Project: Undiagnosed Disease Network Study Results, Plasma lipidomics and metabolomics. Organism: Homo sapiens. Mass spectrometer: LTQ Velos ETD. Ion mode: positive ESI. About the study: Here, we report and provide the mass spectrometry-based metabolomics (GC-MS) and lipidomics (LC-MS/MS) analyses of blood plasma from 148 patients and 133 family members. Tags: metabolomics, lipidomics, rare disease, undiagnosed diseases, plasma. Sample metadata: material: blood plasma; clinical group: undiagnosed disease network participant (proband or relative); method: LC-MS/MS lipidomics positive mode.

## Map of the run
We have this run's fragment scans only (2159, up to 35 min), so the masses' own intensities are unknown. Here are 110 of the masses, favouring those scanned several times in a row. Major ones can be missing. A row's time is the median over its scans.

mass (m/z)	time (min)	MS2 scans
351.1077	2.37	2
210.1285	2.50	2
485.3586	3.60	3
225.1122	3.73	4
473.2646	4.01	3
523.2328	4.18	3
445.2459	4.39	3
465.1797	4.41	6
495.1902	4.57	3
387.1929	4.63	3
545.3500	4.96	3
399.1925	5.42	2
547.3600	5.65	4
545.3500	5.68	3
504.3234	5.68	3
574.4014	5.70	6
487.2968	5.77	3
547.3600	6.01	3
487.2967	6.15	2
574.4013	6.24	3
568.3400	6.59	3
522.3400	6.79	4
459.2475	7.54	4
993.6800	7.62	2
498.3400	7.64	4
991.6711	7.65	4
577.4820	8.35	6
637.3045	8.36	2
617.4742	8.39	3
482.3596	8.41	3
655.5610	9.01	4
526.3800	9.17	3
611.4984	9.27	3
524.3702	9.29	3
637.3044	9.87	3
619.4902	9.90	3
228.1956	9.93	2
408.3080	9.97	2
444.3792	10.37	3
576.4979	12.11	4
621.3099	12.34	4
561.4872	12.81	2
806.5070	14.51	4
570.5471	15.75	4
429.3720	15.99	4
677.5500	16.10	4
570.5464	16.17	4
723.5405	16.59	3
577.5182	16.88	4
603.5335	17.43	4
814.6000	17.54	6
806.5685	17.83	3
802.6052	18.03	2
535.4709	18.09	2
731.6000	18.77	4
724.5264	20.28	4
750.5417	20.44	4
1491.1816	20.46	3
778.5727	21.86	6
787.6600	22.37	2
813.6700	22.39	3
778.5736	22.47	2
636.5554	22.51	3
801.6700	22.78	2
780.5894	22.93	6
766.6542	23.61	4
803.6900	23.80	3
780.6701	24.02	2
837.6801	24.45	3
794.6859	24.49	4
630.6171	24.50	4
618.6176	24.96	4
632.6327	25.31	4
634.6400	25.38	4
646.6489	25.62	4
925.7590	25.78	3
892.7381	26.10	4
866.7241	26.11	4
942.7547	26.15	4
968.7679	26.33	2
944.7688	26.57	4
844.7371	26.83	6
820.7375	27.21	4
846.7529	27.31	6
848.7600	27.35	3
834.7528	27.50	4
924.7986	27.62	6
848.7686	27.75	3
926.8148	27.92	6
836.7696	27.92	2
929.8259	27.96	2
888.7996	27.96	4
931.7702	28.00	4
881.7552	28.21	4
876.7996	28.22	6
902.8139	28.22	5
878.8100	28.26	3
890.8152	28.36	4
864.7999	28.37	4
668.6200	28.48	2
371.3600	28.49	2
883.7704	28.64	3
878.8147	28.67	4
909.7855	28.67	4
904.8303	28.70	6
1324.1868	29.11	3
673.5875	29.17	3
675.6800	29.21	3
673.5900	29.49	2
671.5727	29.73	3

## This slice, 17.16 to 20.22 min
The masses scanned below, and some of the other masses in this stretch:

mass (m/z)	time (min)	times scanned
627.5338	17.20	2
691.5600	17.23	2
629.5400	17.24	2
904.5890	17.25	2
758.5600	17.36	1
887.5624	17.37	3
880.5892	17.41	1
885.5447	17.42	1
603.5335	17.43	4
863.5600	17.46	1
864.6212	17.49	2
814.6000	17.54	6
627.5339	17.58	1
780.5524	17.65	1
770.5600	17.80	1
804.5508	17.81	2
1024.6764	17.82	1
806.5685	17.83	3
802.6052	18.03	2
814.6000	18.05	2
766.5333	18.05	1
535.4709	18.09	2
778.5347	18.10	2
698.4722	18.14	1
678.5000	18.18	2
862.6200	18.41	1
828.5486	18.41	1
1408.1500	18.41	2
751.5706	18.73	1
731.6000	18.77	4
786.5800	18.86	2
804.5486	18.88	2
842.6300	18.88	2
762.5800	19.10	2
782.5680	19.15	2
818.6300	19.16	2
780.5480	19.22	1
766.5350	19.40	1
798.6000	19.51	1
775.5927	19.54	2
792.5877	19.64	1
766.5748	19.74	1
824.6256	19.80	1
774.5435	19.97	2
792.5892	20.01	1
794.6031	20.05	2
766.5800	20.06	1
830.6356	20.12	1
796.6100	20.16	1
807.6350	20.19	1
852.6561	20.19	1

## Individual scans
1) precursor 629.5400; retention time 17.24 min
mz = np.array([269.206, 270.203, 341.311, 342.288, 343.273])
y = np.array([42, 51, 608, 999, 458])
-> Best ion formula, uncertain: C41H71O4+. The selected precursor is its M+2 isotope peak.

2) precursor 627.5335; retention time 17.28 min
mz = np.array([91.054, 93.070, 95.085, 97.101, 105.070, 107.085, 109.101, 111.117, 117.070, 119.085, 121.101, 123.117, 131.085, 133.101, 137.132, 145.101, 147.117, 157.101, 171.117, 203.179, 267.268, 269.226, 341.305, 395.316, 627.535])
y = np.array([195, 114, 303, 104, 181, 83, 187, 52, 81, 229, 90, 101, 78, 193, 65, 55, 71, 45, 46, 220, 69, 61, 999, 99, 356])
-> Best ion formula, uncertain: C41H71O4+.
Assigned peaks: 627.535 precursor; 395.316 C24H43O4+; 341.305 C21H41O3+; 269.226 C20H29+; 267.268 C18H35O+; 203.179 C15H23+; 171.117 C13H15+; 157.101 C12H13+; 147.117 C11H15+; 145.101 C11H13+; 137.132 C10H17+; 133.101 C10H13+; 131.085 C10H11+; 123.117 C9H15+; 121.101 C9H13+; 119.085 C9H11+; 117.070 C9H9+; 111.117 C8H15+; 109.101 C8H13+; 107.085 C8H11+; 105.070 C8H9+; 97.101 C7H13+; 95.085 C7H11+; 93.070 C7H9+; 91.054 C7H7+

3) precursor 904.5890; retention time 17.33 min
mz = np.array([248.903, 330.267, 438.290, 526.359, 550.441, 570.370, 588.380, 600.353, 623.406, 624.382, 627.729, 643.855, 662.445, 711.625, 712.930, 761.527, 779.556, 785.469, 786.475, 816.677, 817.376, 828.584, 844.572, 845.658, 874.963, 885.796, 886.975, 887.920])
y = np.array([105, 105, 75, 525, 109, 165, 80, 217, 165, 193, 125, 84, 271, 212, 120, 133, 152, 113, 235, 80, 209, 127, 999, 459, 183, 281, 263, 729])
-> Best ion formula, uncertain: C47H87NO13P+.

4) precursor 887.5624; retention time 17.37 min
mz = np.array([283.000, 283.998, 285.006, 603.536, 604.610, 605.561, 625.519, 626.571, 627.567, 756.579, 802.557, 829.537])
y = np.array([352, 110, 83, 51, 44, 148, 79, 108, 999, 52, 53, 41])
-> Best ion formula, uncertain: C47H84O13P+. This scan alone may not settle the call.

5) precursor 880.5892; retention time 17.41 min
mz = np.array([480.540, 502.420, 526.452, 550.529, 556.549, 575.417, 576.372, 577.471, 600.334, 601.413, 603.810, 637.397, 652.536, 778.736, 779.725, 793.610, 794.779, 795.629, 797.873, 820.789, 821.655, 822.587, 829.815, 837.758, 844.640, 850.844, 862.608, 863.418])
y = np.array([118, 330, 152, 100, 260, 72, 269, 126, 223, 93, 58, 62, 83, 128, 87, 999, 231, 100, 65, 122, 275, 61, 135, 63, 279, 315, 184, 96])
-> Best ion formula, uncertain: C45H87NO13P+. This scan alone may not settle the call.

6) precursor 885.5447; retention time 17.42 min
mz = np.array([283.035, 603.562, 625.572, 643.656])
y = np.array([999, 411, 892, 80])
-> Best ion formula, uncertain: C45H83NaO13P+. This scan alone may not settle the call. Estimated probability 0.70.
Assigned peaks: 283.035 C10H13NaO6P+

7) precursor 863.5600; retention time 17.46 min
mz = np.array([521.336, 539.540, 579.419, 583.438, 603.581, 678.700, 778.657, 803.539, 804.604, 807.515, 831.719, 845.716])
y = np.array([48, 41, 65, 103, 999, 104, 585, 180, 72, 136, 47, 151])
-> Best ion formula, uncertain: C45H84O13P+. This scan alone may not settle the call.

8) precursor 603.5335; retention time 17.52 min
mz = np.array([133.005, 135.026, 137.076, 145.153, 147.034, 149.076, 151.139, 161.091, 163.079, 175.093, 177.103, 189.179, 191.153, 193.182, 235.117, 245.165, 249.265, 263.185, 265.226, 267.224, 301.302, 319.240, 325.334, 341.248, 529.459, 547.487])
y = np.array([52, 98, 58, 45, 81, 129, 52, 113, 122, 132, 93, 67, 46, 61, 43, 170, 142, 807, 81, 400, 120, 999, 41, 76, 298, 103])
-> Best ion formula, uncertain: C39H71O4+. This scan alone may not settle the call.

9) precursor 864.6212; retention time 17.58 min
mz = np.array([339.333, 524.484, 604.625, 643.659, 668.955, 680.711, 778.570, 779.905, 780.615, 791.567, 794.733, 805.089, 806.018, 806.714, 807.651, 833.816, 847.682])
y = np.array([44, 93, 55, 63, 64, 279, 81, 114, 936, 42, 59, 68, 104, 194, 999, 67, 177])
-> Best ion formula, uncertain: C46H90NO11S+. This scan alone may not settle the call.

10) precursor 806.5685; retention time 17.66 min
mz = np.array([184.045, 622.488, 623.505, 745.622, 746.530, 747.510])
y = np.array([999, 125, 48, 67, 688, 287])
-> Best ion formula, uncertain: C46H81NO8P+.

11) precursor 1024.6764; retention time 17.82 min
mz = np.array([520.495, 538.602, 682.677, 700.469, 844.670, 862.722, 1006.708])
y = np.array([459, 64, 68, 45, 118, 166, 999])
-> Best ion formula, uncertain: C52H98NO18+. This scan alone may not settle the call. Much of the strong signal is not assigned to this ion.

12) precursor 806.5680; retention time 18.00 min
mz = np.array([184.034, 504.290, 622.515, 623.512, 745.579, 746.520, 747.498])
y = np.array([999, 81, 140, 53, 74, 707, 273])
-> Best ion formula, uncertain: C46H81NO8P+. This scan alone may not settle the call.

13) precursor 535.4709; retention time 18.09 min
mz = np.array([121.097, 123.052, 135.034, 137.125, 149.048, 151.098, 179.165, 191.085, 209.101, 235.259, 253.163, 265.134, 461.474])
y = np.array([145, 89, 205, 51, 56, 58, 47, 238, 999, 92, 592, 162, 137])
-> The ion is C34H63O4+. This scan alone may not settle the call.

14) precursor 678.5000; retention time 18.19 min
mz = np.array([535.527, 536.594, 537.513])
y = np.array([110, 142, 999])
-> Likely inorganic or metal-containing ion. This scan alone may not settle the call. Estimated probability 0.78.

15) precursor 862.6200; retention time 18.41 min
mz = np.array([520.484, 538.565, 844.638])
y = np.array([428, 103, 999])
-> Best ion formula, uncertain: C46H88NO13+. This scan alone may not settle the call. Much of the strong signal is not assigned to this ion.

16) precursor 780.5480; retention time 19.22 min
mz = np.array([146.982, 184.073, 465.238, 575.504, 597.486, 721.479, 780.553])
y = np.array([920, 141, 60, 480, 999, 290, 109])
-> Ion C42H80NNaO8P+, likely [M+Na]+ of C42H80NO8P; structure open. Estimated probability 0.83.
Assigned peaks: 780.553 precursor; 721.479 C39H71NaO8P+ (C3H9N lost); 575.504 C37H67O4+; 465.238 C23H39NaO6P+; 146.982 C2H5NaO4P+

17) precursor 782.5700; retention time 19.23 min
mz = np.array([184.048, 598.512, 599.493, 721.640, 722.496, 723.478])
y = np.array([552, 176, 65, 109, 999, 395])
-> Best ion formula, uncertain: C44H81NO8P+. This scan alone may not settle the call.

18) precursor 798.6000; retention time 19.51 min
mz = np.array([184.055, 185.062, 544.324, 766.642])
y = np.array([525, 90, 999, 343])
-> Best ion formula, uncertain: C45H85NO8P+. This scan alone may not settle the call. Much of the strong signal is not assigned to this ion.

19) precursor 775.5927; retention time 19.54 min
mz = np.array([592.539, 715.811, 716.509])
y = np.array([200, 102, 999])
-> Best ion formula, uncertain: C42H84N2O8P+. This scan alone may not settle the call.

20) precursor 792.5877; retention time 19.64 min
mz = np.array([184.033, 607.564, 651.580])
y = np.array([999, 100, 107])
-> Best ion formula, uncertain: C46H83NO7P+. This scan alone may not settle the call. Much of the strong signal is not assigned to this ion.

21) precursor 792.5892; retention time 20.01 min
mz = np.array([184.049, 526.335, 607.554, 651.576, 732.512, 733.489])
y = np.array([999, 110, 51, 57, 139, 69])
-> Best ion formula, uncertain: C46H83NO7P+. Estimated probability 0.85. Class: Glycerophospholipids.

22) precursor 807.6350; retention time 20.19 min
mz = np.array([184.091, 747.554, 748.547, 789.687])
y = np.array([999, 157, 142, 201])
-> Best ion formula, uncertain: C47H88N2O6P+. This scan alone may not settle the call. Much of the strong signal is not assigned to this ion.

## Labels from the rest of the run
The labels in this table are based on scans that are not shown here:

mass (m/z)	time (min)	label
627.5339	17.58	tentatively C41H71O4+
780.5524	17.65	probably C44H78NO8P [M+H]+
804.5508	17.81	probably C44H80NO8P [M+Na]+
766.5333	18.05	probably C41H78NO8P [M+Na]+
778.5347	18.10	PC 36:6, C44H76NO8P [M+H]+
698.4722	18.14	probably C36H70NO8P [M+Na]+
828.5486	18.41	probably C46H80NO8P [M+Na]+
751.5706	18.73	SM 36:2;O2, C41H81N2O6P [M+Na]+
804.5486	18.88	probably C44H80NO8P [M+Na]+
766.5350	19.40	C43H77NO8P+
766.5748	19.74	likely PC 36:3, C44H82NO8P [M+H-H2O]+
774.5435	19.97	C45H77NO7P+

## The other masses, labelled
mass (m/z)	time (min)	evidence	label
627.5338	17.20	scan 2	tentatively C41H71O4+
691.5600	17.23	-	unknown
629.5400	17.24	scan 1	perhaps an isotope peak of C41H71O4+
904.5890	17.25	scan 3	tentatively C47H87NO13P+
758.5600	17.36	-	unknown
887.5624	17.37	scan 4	tentatively C47H84O13P+
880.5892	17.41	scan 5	tentatively C45H87NO13P+
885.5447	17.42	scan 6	tentatively C45H83NaO13P+
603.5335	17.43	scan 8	tentatively C39H71O4+
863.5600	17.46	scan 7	tentatively C45H84O13P+
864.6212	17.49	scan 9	tentatively C46H90NO11S+
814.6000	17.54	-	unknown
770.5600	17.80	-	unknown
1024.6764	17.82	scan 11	tentatively C52H98NO18+ (the spectrum may be mixed)
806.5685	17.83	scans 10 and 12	tentatively C46H81NO8P+
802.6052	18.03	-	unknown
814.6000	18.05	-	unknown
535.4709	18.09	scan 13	probably C34H63O4+
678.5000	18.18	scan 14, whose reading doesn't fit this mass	unknown
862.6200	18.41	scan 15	tentatively C46H88NO13+ (the spectrum may be mixed)
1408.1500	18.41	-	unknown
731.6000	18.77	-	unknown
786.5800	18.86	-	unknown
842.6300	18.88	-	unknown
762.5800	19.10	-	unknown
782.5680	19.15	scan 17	tentatively C44H81NO8P+
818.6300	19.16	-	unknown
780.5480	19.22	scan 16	probably C42H80NO8P [M+Na]+
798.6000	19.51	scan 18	tentatively C45H85NO8P+ (the spectrum may be mixed)
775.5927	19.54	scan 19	tentatively C42H84N2O8P+
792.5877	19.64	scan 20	tentatively C46H83NO7P+ (the spectrum may be mixed)
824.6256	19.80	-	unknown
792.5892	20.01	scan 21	tentatively C46H83NO7P+
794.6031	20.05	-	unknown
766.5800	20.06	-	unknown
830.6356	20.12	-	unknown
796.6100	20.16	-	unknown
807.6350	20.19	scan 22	tentatively C47H88N2O6P+ (the spectrum may be mixed)
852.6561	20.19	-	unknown